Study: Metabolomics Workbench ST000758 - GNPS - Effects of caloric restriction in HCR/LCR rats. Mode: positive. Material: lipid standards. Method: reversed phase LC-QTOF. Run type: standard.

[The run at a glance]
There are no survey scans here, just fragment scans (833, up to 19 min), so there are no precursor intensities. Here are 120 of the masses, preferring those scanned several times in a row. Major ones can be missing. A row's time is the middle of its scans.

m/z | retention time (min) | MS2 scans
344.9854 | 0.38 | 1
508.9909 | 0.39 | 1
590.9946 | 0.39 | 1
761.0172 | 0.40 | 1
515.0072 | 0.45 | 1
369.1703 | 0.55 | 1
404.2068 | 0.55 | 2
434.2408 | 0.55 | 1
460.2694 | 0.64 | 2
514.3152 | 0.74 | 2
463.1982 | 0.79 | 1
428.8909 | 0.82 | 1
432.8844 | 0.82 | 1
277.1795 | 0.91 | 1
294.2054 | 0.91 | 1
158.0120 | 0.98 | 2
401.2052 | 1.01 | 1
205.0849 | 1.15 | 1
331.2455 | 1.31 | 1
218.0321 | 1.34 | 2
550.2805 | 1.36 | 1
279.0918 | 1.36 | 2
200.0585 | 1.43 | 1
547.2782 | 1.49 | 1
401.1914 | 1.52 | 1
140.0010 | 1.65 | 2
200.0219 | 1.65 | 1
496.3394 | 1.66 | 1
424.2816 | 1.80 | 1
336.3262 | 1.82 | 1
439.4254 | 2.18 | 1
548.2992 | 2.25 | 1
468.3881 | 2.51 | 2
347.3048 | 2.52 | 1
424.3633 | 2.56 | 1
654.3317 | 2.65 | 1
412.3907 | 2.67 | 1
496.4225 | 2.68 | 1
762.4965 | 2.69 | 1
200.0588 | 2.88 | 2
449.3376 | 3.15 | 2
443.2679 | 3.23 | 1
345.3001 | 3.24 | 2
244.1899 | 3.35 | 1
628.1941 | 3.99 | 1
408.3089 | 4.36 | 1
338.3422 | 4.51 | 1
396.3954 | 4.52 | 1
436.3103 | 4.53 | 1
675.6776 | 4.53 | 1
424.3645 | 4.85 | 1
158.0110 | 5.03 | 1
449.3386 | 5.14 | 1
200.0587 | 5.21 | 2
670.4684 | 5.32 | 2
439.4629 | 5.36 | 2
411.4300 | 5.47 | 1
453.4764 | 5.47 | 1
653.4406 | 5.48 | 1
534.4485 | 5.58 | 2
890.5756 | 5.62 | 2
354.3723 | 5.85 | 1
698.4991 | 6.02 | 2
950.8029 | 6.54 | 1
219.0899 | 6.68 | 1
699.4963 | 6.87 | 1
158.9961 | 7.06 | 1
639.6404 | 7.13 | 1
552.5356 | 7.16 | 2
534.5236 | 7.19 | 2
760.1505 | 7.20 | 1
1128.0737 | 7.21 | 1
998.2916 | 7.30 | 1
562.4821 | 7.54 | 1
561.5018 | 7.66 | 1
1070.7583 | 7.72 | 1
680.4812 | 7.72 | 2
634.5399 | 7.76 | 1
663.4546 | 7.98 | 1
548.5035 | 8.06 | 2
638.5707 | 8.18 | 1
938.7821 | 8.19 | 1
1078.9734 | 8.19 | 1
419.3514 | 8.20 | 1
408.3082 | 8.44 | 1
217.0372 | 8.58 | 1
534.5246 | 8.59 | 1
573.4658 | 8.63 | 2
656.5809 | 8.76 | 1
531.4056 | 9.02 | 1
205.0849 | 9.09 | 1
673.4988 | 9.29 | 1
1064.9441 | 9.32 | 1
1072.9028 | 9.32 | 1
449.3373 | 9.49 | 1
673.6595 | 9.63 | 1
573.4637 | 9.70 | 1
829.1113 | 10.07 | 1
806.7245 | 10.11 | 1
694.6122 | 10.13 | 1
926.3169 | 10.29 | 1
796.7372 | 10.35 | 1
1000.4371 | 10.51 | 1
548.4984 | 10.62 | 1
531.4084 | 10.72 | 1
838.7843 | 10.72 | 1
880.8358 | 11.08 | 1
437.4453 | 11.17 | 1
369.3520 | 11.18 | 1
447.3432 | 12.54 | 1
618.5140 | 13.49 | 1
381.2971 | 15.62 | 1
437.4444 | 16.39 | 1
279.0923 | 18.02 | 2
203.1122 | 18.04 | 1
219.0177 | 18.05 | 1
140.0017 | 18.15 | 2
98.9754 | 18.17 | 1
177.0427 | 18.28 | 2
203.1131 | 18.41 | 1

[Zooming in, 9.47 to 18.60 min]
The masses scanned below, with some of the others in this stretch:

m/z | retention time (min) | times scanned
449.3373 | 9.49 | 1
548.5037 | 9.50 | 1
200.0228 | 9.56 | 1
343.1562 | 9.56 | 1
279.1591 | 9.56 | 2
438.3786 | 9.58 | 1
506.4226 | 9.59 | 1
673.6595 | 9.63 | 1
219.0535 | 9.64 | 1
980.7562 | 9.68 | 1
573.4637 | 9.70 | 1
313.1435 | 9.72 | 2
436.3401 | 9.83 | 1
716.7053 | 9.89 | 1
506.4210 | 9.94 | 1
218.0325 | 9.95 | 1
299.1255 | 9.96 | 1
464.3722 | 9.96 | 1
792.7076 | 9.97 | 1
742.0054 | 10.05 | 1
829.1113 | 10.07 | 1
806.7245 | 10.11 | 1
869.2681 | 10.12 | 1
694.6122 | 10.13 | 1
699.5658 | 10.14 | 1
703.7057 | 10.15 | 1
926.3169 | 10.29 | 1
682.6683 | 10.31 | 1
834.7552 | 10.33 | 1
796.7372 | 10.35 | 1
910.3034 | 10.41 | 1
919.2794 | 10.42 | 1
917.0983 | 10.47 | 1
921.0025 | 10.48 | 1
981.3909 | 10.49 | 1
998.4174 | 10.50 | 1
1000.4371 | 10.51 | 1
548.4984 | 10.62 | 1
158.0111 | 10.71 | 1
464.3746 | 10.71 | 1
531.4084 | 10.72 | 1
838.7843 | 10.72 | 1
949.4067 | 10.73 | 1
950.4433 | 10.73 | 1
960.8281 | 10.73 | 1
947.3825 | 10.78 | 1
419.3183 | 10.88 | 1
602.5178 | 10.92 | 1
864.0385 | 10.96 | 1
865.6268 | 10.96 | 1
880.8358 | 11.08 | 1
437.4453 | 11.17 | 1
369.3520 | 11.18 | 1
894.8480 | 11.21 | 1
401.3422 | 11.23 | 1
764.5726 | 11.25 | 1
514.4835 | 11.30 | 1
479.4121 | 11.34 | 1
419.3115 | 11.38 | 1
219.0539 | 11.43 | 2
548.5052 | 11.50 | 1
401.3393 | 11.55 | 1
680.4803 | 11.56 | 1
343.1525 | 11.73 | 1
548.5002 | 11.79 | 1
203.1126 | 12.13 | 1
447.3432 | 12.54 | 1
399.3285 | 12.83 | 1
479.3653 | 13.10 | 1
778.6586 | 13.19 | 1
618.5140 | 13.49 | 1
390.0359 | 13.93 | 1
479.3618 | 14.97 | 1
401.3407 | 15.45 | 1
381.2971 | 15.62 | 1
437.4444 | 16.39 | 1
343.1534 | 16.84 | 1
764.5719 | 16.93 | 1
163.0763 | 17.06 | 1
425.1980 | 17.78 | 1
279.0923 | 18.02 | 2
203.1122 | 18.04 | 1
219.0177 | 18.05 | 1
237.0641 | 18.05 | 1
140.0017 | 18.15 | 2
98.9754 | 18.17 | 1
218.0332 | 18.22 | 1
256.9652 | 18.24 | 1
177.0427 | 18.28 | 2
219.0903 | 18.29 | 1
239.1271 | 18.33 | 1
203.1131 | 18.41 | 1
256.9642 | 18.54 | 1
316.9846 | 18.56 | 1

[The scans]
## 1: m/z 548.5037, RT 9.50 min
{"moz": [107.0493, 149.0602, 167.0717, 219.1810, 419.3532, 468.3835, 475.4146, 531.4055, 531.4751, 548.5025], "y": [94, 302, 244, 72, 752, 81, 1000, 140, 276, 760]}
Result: [M+NH4]+ of C35H62O3; probably Irganox 1076, CCCCCCCCCCCCCCCCCCOC(=O)CCc1cc(C(C)(C)C)c(O)c(C(C)(C)C)c1 or a near isomer. Class: Fatty Acyls.
Assigned peaks: 548.5025 = C35H66NO3+ (precursor); 531.4751 = C35H63O3+ loss of NH3; 475.4146 = C31H55O3+ loss of C4H11N; 419.3532 = C27H47O3+; 149.0602 = C9H9O2+; 107.0493 = C7H7O+
Chance of each structure for C35H62O3 [M+NH4]+: Irganox 1076, CCCCCCCCCCCCCCCCCCOC(=O)CCc1cc(C(C)(C)C)c(O)c(C(C)(C)C)c1 (38%); octadecyl 3-(2,3-ditert-butyl-4-hydroxyphenyl)propanoate, CCCCCCCCCCCCCCCCCCOC(=O)CCc1ccc(O)c(C(C)(C)C)c1C(C)(C)C (3%); other (59%)

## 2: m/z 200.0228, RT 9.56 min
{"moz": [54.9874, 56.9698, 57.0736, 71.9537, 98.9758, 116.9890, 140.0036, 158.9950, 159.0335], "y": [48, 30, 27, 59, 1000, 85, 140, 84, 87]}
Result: Reads as calcium adduct ion (CaC6H10NO4+).

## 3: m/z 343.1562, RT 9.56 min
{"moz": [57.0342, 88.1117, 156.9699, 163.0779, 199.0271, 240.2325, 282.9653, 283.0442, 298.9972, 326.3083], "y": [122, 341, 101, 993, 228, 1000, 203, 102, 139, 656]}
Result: Fragments with one fitting formula: 88.1117 C5H14N+, 57.0342 C3H5O+.

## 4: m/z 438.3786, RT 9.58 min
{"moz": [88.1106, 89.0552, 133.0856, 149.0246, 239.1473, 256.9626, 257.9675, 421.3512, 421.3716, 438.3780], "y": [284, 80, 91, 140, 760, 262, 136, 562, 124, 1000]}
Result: Ion formula probably C23H52NO6+. The call may need more than this one scan.

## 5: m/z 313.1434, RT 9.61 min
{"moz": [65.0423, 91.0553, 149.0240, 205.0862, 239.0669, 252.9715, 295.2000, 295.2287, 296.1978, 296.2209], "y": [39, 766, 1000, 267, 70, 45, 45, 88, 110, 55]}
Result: Ion formula probably C19H21O4+. The call may need more than this one scan.
Assigned peaks: 205.0862 = C12H13O3+; 149.0240 = C8H5O3+
Chance of each structure for C19H20O4 [M+H]+: Benzyl butyl phthalate, CCCCOC(=O)c1ccccc1C(=O)OCc1ccccc1 (55%); other (45%)

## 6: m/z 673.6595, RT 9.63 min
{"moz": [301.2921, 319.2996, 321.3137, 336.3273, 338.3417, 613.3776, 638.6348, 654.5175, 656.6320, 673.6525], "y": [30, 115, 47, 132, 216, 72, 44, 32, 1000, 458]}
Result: Formula candidates: C44H85N2O2+ 0.92. Under C44H85N2O2+: assigned product ions: 656.6320 C44H82NO2+, 338.3417 C22H44NO+, 336.3273 C22H42NO+, 321.3137 C22H41O+, 319.2996 C22H39O+. Precursor loses NH3 to 656.6320.

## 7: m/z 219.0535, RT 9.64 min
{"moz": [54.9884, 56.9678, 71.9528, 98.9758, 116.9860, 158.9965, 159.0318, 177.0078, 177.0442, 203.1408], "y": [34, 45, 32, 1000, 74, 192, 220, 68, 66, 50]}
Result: Reads as metal adduct ion.

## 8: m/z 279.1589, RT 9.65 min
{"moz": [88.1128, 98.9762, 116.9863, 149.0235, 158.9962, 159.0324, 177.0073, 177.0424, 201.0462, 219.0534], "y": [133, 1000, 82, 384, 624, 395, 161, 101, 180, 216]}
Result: Reads as calcium adduct ion (CaC10H27N2O4+).

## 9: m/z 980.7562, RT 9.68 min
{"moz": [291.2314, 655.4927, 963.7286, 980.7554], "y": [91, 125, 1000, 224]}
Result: Ion formula probably C58H103NNaO9+. This ion alone may not settle the call.
Assigned peaks: 980.7554 = C58H103NNaO9+ (precursor); 963.7286 = C58H100NaO9+ loss of NH3; 291.2314 = C19H31O2+

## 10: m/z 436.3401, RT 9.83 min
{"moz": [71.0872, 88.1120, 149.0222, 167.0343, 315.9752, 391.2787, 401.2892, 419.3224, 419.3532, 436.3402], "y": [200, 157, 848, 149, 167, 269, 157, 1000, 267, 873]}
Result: Fragments with one fitting formula: 88.1120 C5H14N+.

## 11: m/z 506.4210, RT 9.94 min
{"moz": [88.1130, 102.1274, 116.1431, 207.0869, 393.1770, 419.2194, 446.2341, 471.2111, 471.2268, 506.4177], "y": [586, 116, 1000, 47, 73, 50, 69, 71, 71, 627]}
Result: Fragments with one fitting formula: 116.1431 C7H18N+, 102.1274 C6H16N+.

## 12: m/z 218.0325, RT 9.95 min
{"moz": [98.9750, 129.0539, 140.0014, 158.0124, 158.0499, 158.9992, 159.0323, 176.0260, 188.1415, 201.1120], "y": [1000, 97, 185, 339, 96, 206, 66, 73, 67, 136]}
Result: Reads as calcium adduct ion (CaC6H12NO5+).

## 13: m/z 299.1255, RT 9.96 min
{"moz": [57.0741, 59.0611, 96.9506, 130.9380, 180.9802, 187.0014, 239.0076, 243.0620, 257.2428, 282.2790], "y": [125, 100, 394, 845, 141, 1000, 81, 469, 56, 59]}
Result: Precursor loses C4H8 to 243.0620. Fragments with one fitting formula: 59.0611 C2H7N2+.

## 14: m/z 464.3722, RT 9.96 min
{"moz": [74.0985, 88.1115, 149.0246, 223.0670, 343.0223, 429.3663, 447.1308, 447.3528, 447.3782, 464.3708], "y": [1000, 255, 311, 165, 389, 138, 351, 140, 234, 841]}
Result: Ion formula probably C28H50NO4+. This scan alone may not settle the call. Much of the strong signal is not assigned to this ion.

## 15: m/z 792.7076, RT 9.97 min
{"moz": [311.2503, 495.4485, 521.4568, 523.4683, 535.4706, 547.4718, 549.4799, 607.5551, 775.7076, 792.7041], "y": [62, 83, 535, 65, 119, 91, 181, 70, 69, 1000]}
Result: Lipid: TG 46:2 (C49H90O6, [M+NH4]+).
Assigned peaks: 792.7041 = C49H94NO6+ (precursor); 775.7076 = C49H93NO5+•; 547.4718 = C35H63O4+; 535.4706 = C34H63O4+; 521.4568 = C33H61O4+

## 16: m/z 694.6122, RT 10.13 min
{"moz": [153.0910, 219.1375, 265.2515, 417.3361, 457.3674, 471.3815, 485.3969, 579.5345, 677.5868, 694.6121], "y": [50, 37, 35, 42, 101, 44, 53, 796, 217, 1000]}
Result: Level 4: C46H80NO3+.
Assigned peaks: 694.6121 = C46H80NO3+ (precursor); 677.5868 = C46H77O3+ loss of NH3; 579.5345 = C40H69NO+•; 485.3969 = C32H53O3+; 471.3815 = C31H51O3+; 457.3674 = C30H49O3+; 417.3361 = C27H45O3+; 265.2515 = C18H33O+; 219.1375 = C14H19O2+; 153.0910 = C9H13O2+

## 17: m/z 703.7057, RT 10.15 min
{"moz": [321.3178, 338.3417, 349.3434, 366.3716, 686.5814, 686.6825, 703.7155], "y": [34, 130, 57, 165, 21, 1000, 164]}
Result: Formula candidates: C46H91N2O2+ 0.90. Under C46H91N2O2+: assigned product ions: 686.6825 C46H88NO2+, 366.3716 C24H48NO+, 338.3417 C22H44NO+.

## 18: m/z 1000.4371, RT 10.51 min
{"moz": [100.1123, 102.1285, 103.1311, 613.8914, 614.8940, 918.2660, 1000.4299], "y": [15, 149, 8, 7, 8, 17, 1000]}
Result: Fragments with one fitting formula: 102.1285 C6H16N+, 100.1123 C6H14N+.

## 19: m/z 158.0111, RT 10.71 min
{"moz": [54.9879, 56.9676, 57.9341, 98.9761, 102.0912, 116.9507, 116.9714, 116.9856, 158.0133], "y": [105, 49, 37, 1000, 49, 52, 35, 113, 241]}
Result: Reads as inorganic or metal-containing ion.

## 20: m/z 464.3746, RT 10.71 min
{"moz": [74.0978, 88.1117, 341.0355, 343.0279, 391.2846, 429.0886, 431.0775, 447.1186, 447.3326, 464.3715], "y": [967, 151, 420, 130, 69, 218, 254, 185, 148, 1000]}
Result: Ion formula probably C28H50NO4+. This scan alone may not settle the call.

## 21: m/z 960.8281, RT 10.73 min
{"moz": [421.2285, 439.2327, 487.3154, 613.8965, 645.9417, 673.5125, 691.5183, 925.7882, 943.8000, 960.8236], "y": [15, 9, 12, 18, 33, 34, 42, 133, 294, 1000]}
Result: Precursor loses NH3 to 943.8000, H2O + NH3 to 925.7882.

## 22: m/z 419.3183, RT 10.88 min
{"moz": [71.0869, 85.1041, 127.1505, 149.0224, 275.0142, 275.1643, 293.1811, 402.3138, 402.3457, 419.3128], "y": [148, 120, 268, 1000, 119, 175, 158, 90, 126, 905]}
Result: Ion formula probably C26H43O4+. This scan alone may not settle the call.
Assigned peaks: 419.3128 = C26H43O4+ (precursor); 275.1643 = C17H23O3+; 149.0224 = C8H5O3+

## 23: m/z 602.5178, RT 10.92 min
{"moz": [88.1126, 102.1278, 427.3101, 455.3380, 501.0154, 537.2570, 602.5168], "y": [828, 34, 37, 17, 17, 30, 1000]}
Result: Formula candidates: C38H68NO4+ 0.22. Fragments with one fitting formula: 88.1126 C5H14N+.

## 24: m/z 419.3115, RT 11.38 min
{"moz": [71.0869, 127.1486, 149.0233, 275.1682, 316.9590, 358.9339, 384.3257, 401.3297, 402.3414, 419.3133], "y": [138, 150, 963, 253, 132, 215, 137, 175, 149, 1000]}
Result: Fragments with one fitting formula: 127.1486 C9H19+.

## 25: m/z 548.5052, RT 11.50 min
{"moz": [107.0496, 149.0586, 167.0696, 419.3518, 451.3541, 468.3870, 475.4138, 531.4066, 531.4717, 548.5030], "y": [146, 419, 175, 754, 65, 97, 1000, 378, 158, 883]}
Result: [M+NH4]+ of C35H62O3; probably Irganox 1076, CCCCCCCCCCCCCCCCCCOC(=O)CCc1cc(C(C)(C)C)c(O)c(C(C)(C)C)c1 or a near isomer. Class: Fatty Acyls.
Assigned peaks: 548.5030 = C35H66NO3+ (precursor); 475.4138 = C31H55O3+ loss of C4H11N; 419.3518 = C27H47O3+; 167.0696 = C9H11O3+; 107.0496 = C7H7O+
Chance of each structure for C35H62O3 [M+NH4]+: Irganox 1076, CCCCCCCCCCCCCCCCCCOC(=O)CCc1cc(C(C)(C)C)c(O)c(C(C)(C)C)c1 (36%); octadecyl 3-(2,3-ditert-butyl-4-hydroxyphenyl)propanoate, CCCCCCCCCCCCCCCCCCOC(=O)CCc1ccc(O)c(C(C)(C)C)c1C(C)(C)C (6%); CC(C)CCCCCCCCCCCCCCCOC(=O)CCc1cc(C(C)(C)C)c(O)c(C(C)(C)C)c1 (5%); octadecyl 3-(2,6-ditert-butyl-4-hydroxyphenyl)propanoate, CCCCCCCCCCCCCCCCCCOC(=O)CCc1c(C(C)(C)C)cc(O)cc1C(C)(C)C (5%); octadecyl 3-(2,5-ditert-butyl-4-hydroxyphenyl)propanoate, CCCCCCCCCCCCCCCCCCOC(=O)CCc1cc(C(C)(C)C)c(O)cc1C(C)(C)C (4%); other (44%)

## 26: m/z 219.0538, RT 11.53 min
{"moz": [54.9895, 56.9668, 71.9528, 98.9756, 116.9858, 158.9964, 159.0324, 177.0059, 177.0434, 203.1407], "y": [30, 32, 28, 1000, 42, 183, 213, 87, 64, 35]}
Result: Reads as metal adduct ion.

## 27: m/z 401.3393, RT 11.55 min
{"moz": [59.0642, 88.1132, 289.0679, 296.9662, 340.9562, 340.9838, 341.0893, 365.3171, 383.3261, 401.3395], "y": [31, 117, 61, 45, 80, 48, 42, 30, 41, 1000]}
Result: Ion formula probably C27H45O2+. This scan alone may not settle the call.

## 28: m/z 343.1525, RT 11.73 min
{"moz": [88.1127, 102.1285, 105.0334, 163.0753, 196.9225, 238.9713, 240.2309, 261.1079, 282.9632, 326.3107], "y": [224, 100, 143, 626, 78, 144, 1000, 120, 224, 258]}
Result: Fragments with one fitting formula: 102.1285 C6H16N+, 88.1127 C5H14N+.

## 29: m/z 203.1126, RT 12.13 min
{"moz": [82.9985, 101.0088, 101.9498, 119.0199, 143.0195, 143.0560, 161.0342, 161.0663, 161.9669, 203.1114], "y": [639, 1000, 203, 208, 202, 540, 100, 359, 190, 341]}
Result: Precursor loses C3H6 to 161.0663.

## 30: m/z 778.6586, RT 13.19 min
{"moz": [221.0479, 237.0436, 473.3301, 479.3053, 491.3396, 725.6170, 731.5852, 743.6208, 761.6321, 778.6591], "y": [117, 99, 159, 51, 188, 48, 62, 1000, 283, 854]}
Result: Precursor loses NH3 to 761.6321, H2O + NH3 to 743.6208.

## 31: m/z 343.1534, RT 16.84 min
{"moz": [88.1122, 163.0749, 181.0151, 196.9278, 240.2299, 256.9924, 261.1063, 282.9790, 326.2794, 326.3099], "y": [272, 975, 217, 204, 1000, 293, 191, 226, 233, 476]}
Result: Fragments with one fitting formula: 88.1122 C5H14N+.

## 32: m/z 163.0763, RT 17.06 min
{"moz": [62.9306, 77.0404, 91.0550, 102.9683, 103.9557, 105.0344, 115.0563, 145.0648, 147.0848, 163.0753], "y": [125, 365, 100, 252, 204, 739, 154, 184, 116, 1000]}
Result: Precursor loses H2O to 145.0648. Fragments with one fitting formula: 91.0550 C7H7+.

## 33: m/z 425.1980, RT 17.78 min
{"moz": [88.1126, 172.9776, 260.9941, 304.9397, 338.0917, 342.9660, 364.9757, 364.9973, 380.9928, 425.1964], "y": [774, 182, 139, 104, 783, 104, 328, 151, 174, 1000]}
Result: Fragments with one fitting formula: 88.1126 C5H14N+.

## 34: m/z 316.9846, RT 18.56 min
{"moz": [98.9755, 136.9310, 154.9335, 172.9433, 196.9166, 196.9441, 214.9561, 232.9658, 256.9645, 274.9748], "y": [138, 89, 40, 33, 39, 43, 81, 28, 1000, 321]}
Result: Reads as inorganic or metal-containing ion.

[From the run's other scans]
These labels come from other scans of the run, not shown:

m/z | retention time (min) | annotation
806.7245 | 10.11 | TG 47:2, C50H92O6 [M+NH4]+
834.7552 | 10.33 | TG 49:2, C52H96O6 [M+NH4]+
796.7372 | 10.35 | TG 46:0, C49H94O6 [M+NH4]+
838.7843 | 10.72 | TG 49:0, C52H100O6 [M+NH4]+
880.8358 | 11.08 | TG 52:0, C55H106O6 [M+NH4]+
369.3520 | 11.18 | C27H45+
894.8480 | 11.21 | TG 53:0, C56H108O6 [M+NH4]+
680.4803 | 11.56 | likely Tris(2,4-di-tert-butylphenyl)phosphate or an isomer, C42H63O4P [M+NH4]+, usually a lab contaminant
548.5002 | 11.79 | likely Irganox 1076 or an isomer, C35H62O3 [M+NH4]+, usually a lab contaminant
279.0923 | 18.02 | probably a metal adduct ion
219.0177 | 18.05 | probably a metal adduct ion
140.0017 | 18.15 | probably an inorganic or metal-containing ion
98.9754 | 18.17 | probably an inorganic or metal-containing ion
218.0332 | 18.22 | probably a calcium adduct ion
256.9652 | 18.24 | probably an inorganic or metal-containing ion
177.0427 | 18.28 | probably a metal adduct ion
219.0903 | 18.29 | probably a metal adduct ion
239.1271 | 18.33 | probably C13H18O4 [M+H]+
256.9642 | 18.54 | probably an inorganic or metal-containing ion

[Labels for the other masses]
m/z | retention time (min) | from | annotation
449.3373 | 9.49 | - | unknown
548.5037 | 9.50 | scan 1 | likely Irganox 1076 or an isomer, C35H62O3 [M+NH4]+, usually a lab contaminant
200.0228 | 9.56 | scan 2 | probably a calcium adduct ion
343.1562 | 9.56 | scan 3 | unknown
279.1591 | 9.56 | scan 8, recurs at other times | probably a calcium adduct ion (perhaps background, or a peak's tail)
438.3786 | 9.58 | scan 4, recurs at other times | tentatively C23H52NO6+ (perhaps background, or a peak's tail)
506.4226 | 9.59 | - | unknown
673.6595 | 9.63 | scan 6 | unknown
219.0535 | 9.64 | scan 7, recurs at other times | probably a metal adduct ion (perhaps background, or a peak's tail)
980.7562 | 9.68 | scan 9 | tentatively C58H103NNaO9+
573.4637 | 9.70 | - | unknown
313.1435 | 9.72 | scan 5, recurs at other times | tentatively C19H21O4+ (perhaps background, or a peak's tail)
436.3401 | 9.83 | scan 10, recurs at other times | unknown (perhaps background, or a peak's tail)
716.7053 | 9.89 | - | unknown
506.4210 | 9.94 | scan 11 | unknown
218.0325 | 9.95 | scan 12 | probably a calcium adduct ion
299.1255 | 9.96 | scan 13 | unknown
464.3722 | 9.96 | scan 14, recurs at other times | tentatively C28H50NO4+ (the spectrum may be mixed) (perhaps background, or a peak's tail)
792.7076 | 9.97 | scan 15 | TG 46:2, C49H90O6 [M+NH4]+
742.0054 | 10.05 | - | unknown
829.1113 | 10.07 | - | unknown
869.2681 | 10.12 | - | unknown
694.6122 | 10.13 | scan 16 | C46H80NO3+
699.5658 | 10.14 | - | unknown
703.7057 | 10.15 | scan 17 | unknown
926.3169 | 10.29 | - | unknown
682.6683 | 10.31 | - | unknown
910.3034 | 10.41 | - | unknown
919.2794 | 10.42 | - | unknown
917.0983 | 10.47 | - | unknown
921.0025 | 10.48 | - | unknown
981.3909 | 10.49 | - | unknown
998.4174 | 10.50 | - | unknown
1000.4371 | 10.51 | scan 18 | unknown
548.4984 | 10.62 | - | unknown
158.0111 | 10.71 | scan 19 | probably an inorganic or metal-containing ion
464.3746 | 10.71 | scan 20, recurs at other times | tentatively C28H50NO4+ (perhaps background, or a peak's tail)
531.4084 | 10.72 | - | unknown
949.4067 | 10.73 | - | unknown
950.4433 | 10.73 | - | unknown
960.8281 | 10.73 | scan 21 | unknown
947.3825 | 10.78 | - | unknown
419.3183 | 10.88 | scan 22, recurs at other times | tentatively C26H43O4+ (perhaps background, or a peak's tail)
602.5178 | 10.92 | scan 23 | unknown
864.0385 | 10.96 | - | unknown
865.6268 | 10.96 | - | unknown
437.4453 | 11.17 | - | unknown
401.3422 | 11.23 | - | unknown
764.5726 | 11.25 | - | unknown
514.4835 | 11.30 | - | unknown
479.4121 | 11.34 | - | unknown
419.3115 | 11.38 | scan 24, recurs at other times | unknown (perhaps background, or a peak's tail)
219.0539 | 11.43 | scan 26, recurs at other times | probably a metal adduct ion (perhaps background, or a peak's tail)
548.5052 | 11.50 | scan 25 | likely Irganox 1076 or an isomer, C35H62O3 [M+NH4]+, usually a lab contaminant
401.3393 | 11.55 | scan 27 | tentatively C27H45O2+
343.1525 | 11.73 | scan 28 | unknown
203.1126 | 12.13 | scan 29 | unknown
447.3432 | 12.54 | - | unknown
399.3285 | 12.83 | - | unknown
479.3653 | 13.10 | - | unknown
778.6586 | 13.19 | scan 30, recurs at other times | unknown (perhaps background, or a peak's tail)
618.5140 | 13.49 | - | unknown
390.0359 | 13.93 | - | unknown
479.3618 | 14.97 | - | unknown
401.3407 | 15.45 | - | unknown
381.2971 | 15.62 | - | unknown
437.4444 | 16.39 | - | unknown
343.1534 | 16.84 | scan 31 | unknown
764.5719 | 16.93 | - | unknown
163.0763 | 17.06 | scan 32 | unknown
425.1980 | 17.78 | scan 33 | unknown
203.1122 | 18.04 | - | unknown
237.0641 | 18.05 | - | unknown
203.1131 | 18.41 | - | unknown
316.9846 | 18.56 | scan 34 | probably an inorganic or metal-containing ion